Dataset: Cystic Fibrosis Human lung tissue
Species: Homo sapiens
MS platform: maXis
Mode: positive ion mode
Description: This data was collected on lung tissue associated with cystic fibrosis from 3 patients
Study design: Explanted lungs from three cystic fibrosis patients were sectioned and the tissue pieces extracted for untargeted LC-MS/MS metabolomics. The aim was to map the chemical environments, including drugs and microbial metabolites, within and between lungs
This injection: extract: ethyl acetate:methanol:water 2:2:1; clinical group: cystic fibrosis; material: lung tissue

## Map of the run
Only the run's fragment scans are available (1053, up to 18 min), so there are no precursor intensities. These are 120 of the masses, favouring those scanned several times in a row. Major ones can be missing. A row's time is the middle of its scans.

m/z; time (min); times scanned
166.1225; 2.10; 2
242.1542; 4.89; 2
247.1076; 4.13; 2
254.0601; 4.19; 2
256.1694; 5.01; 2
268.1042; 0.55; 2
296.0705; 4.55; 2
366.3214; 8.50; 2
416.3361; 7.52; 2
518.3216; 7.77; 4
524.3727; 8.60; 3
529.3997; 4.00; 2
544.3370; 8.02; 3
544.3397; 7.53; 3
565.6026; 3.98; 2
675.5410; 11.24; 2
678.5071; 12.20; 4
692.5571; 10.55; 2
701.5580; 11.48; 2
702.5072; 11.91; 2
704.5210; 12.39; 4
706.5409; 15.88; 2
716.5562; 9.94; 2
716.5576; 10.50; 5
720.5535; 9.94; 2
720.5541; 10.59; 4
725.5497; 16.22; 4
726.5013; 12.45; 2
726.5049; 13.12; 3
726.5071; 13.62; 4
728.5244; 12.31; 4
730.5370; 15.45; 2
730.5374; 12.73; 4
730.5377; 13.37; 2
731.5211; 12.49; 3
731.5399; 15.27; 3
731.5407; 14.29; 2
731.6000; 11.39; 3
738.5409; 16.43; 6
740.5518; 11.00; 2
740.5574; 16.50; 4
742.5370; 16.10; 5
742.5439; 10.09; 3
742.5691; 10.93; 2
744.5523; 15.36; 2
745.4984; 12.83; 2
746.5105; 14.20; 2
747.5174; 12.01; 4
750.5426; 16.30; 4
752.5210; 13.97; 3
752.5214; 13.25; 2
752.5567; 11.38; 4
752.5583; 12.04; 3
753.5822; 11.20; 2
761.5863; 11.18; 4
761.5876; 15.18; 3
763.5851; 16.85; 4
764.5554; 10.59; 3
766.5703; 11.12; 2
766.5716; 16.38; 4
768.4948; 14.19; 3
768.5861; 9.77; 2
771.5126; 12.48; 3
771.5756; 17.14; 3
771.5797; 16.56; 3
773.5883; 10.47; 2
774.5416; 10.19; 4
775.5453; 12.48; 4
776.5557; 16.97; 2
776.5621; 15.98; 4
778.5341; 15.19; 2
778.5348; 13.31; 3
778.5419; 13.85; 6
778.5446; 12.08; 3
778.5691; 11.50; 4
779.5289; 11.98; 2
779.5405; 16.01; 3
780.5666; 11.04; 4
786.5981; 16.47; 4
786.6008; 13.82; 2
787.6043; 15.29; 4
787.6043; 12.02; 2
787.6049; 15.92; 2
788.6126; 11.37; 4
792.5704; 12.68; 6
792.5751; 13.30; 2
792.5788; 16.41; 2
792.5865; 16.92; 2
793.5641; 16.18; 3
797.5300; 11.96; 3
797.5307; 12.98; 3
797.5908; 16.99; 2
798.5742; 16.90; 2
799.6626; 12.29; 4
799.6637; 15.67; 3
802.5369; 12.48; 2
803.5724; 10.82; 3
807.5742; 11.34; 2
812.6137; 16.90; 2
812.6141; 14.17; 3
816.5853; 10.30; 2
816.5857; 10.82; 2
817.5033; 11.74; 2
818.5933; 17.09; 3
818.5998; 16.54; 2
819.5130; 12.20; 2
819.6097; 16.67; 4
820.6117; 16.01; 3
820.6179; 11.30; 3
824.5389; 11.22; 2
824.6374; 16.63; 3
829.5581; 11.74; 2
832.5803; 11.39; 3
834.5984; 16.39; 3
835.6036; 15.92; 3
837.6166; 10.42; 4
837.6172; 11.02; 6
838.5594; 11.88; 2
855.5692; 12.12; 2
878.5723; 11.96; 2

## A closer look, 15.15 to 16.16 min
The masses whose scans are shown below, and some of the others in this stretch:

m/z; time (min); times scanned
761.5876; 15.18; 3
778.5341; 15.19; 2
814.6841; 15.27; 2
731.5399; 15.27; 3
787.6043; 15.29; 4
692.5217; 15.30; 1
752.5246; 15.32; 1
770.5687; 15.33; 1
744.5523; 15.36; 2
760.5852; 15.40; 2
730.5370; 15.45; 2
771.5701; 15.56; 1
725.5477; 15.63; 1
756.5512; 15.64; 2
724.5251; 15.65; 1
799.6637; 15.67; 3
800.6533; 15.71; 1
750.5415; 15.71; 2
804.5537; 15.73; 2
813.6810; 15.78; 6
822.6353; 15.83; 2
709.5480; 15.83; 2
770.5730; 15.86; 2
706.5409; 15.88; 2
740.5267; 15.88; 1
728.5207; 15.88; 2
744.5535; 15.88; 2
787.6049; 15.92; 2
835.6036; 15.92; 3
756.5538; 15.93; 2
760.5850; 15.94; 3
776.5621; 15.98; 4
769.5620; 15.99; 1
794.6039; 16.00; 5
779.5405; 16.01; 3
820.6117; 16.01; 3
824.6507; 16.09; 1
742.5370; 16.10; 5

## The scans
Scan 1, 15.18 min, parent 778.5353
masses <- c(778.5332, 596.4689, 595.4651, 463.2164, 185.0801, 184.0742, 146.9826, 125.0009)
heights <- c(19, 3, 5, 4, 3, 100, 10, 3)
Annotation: Ion formula C42H78NNaO8P+; adduct and structure open. Confidence 0.96. Class: Glycerophospholipids. This ion alone may not settle the call.

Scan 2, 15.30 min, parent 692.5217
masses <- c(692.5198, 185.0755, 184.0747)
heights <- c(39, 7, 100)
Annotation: Lipid PC 29:0 (C37H74NO8P, [M+H]+); chains and positions are not fixed. A better scan would help confirm this. Confidence 0.91.

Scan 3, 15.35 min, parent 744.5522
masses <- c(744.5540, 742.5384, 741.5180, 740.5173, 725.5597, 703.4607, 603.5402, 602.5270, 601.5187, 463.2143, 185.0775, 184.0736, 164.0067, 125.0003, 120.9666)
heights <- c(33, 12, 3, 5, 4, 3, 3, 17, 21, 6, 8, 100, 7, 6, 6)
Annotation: C41H79NO8P+; most likely C41H78NO8P as [M+H]+. No structure assigned. Confidence 0.97. Class: Glycerophospholipids.
Fragment ions: m/z 602.5270 C35H73NO4P+; m/z 744.5540 precursor

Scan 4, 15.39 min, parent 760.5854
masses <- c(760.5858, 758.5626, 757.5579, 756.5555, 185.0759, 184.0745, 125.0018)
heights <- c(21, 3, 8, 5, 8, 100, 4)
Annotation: Level 3: PC 34:1 | C42H82NO8P | [M+H]+.

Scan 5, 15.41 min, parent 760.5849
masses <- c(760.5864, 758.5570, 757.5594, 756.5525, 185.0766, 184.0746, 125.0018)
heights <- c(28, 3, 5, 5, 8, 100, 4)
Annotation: Level 3: PC 34:1 | C42H82NO8P | [M+H]+.

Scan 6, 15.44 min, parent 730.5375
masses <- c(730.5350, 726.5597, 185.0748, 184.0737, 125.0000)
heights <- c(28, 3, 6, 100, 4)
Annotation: Fragments are those of a phosphatidylcholine. Mass fits PC 32:2, C40H76NO8P, as [M+H]+.

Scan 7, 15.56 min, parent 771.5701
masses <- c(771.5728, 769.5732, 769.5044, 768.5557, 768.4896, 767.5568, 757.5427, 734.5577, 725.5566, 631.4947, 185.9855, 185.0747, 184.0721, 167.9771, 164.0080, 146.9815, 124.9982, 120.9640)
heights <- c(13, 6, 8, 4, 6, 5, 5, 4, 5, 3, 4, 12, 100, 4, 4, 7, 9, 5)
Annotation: Best ion formula, uncertain: C43H81NO8P+.

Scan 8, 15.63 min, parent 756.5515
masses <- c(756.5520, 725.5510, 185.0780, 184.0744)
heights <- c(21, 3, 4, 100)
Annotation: C42H79NO8P+; most likely C42H78NO8P as [M+H]+. No structure assigned. Confidence 0.98. Class: Glycerophospholipids.

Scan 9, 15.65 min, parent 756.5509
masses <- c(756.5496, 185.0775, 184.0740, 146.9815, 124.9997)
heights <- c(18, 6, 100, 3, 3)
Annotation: C42H79NO8P+; most likely C42H78NO8P as [M+H]+. No structure assigned. Confidence 0.98. Class: Glycerophospholipids.

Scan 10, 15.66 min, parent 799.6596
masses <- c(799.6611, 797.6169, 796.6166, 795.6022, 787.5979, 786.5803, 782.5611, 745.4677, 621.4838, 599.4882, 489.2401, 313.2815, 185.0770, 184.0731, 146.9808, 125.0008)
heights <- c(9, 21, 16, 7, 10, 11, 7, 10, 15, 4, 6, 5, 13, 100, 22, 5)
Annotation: Lipid SM 41:2;O2 (C46H91N2O6P, [M+H]+); chains and positions are not fixed. Confidence 0.90.

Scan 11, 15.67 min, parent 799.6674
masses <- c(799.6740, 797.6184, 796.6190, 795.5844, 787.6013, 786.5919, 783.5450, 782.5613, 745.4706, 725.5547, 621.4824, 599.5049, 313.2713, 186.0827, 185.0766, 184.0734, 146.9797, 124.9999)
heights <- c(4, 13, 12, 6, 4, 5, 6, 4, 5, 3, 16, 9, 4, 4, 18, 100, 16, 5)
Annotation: Lipid SM 41:2;O2 (C46H91N2O6P, [M+H]+); chains and positions are not fixed. Confidence 0.91.

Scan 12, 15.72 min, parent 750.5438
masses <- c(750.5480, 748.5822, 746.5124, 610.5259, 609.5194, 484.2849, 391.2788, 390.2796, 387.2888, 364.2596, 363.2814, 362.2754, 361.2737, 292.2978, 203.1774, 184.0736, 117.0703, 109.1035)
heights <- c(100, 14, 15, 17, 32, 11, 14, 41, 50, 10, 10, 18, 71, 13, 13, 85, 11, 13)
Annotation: Ion formula C43H77NO7P+; adduct and structure open. Confidence 1.00. Class: Glycerophospholipids.
Fragment ions: m/z 117.0703 C9H9+; m/z 361.2737 C23H37O3+; m/z 364.2596 C18H39NO4P+; m/z 387.2888 C25H39O3+; m/z 484.2849 C25H43NO6P+; m/z 750.5480 precursor

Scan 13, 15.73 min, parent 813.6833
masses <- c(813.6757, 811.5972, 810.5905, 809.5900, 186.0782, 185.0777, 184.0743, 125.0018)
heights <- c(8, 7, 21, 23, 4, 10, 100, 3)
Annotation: C47H94N2O6P+; most likely C47H93N2O6P as [M+H]+. No structure assigned. Confidence 0.94. Class: Sphingolipids.

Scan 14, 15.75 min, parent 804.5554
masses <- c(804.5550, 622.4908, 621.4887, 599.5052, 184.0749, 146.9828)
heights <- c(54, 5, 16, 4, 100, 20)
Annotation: Lipid PC 38:7 (C46H78NO8P, [M+H]+); chains and positions are not fixed. Confidence 0.94.

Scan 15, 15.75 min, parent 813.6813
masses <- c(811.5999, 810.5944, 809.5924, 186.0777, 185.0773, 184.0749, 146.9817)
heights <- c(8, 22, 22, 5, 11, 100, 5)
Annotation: C47H94N2O6P+; most likely C47H93N2O6P as [M+H]+. No structure assigned. Confidence 0.94. Class: Sphingolipids.

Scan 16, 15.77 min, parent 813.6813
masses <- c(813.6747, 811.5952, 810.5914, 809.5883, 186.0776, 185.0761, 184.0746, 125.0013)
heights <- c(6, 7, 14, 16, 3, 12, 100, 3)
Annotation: C47H94N2O6P+; most likely C47H93N2O6P as [M+H]+. No structure assigned. Confidence 0.94. Class: Sphingolipids.

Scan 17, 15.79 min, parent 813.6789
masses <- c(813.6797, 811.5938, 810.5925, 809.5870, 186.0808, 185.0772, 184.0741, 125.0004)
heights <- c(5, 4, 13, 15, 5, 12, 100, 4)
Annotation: C47H94N2O6P+; most likely C47H93N2O6P as [M+H]+. No structure assigned. Confidence 0.93. Class: Sphingolipids.

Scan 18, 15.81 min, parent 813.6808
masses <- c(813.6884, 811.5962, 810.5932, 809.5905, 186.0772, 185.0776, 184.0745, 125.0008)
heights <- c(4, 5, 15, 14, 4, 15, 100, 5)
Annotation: C47H94N2O6P+; most likely C47H93N2O6P as [M+H]+. No structure assigned. Confidence 0.94. Class: Sphingolipids.

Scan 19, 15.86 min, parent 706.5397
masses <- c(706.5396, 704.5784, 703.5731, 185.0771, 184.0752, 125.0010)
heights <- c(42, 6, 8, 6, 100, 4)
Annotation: PC 30:0, C38H76NO8P, [M+H]+; phosphatidylcholine by its class-specific fragments.

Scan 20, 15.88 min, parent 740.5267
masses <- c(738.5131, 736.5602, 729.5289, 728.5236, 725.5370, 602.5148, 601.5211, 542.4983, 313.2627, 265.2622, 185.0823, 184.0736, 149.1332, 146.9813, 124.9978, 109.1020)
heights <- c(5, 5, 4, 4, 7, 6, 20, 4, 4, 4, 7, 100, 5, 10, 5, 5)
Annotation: Best ion formula, uncertain: C41H75NO8P+. Confidence 0.67. Class: Glycerophospholipids. A better scan would help confirm this.
Fragment ions: m/z 109.1020 C8H13+; m/z 149.1332 C11H17+; m/z 601.5211 C39H69O4+

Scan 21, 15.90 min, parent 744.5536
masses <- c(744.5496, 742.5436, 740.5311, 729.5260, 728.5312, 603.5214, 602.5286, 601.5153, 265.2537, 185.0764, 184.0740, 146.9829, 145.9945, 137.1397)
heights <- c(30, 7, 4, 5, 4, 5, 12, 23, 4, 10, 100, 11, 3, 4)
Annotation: C41H79NO8P+; most likely C41H78NO8P as [M+H]+. No structure assigned. Confidence 0.97. Class: Glycerophospholipids.
Fragment ions: m/z 602.5286 C35H73NO4P+; m/z 728.5312 C40H75NO8P+ (loss of CH4)

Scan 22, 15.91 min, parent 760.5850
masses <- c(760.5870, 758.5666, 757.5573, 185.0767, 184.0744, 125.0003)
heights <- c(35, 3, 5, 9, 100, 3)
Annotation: phosphatidylcholine; PC 34:1; C42H82NO8P; [M+H]+.

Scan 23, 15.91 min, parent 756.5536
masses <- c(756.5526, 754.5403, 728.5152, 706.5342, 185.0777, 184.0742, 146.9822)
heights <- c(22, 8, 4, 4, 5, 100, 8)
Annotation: C42H79NO8P+; most likely C42H78NO8P as [M+H]+. No structure assigned. Confidence 0.96. Class: Glycerophospholipids.

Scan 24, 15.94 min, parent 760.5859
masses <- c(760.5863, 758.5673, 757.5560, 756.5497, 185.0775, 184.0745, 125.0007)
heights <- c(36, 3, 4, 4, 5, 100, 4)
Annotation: C42H83NO8P+; most likely C42H82NO8P as [M+H]+. No structure assigned. Confidence 0.96. Class: Glycerophospholipids.

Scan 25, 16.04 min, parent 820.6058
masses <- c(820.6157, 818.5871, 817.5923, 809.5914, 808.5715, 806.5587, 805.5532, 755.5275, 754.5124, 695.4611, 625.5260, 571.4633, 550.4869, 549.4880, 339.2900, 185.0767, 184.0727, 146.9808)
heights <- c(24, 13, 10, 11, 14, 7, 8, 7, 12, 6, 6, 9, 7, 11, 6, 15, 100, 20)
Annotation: Best ion formula, uncertain: C44H87NO10P+. Confidence 0.83. Class: Glycerophospholipids.
Fragment ions: m/z 339.2900 C21H39O3+; m/z 549.4880 C35H65O4+; m/z 550.4869 C34H64NO4+; m/z 571.4633 C33H63O7+; m/z 820.6157 precursor

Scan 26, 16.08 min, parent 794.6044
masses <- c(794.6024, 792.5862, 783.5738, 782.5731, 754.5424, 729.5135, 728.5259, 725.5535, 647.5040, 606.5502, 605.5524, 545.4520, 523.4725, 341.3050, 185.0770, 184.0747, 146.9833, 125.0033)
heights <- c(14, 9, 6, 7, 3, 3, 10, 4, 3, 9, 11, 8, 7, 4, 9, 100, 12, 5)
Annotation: C46H85NO7P+; most likely C46H84NO7P as [M+H]+. No structure assigned. Confidence 0.96. Class: Glycerophospholipids.
Fragment ions: m/z 341.3050 C21H41O3+; m/z 523.4725 C33H63O4+; m/z 605.5524 C39H73O4+; m/z 606.5502 C38H72NO4+; m/z 794.6024 precursor

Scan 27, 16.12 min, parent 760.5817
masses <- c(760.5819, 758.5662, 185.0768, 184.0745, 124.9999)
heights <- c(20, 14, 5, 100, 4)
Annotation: PC 34:1, C42H82NO8P, [M+H]+; phosphatidylcholine by its class-specific fragments.

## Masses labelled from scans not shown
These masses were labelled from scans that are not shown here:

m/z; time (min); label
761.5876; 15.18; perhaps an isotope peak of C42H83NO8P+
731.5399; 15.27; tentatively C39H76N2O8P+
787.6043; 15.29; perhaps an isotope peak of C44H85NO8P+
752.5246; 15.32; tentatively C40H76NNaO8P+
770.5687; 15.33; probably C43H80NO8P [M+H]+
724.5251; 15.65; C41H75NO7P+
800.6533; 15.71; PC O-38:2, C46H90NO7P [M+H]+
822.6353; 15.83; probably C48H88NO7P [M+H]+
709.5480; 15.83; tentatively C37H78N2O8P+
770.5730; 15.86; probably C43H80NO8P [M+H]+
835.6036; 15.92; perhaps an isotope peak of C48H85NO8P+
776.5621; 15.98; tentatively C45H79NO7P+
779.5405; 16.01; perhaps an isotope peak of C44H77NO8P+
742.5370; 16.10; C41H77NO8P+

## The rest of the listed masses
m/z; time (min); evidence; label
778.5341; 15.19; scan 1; probably C42H78NNaO8P+
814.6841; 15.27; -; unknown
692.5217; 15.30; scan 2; likely PC 29:0, C37H74NO8P [M+H]+
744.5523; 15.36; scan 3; probably C41H78NO8P [M+H]+
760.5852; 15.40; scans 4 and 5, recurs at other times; PC 34:1, C42H82NO8P [M+H]+ (perhaps background, or a peak's tail)
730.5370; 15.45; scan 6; PC 32:2, C40H76NO8P [M+H]+
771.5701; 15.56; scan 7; perhaps an isotope peak of C43H81NO8P+
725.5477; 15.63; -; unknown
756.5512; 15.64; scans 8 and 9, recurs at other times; probably C42H78NO8P [M+H]+ (perhaps background, or a peak's tail)
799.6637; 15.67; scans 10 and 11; SM 41:2;O2, C46H91N2O6P [M+H]+
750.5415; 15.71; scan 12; C43H77NO7P+
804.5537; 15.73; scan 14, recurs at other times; PC 38:7, C46H78NO8P [M+H]+ (perhaps background, or a peak's tail)
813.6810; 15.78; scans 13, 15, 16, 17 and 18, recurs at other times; probably C47H93N2O6P [M+H]+ (perhaps background, or a peak's tail)
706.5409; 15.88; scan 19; PC 30:0, C38H76NO8P [M+H]+
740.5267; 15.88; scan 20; tentatively C41H75NO8P+
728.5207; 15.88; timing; probably [M+Na]+ of the molecule that gives 706.5409 (PC 30:0)
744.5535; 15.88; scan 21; probably C41H78NO8P [M+H]+
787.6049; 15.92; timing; probably [M+NH4]+ of the molecule that gives 770.5730 (C43H80NO8P)
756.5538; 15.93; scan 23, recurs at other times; probably C42H78NO8P [M+H]+ (perhaps background, or a peak's tail)
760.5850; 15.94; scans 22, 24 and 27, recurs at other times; PC 34:1, C42H82NO8P [M+H]+ (perhaps background, or a peak's tail)
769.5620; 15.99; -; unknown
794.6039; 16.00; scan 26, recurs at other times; probably C46H84NO7P [M+H]+ (perhaps background, or a peak's tail)
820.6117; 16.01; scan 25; tentatively C44H87NO10P+
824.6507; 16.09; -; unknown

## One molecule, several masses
- At 15.86 min, 2 masses probably come from one molecule, C43H80NO8P: 770.5730 [M+H]+ and 787.6049 [M+NH4]+.
- At 15.88 min, 2 masses probably come from one molecule, PC 30:0 (C38H76NO8P): 706.5409 [M+H]+ and 728.5207 [M+Na]+.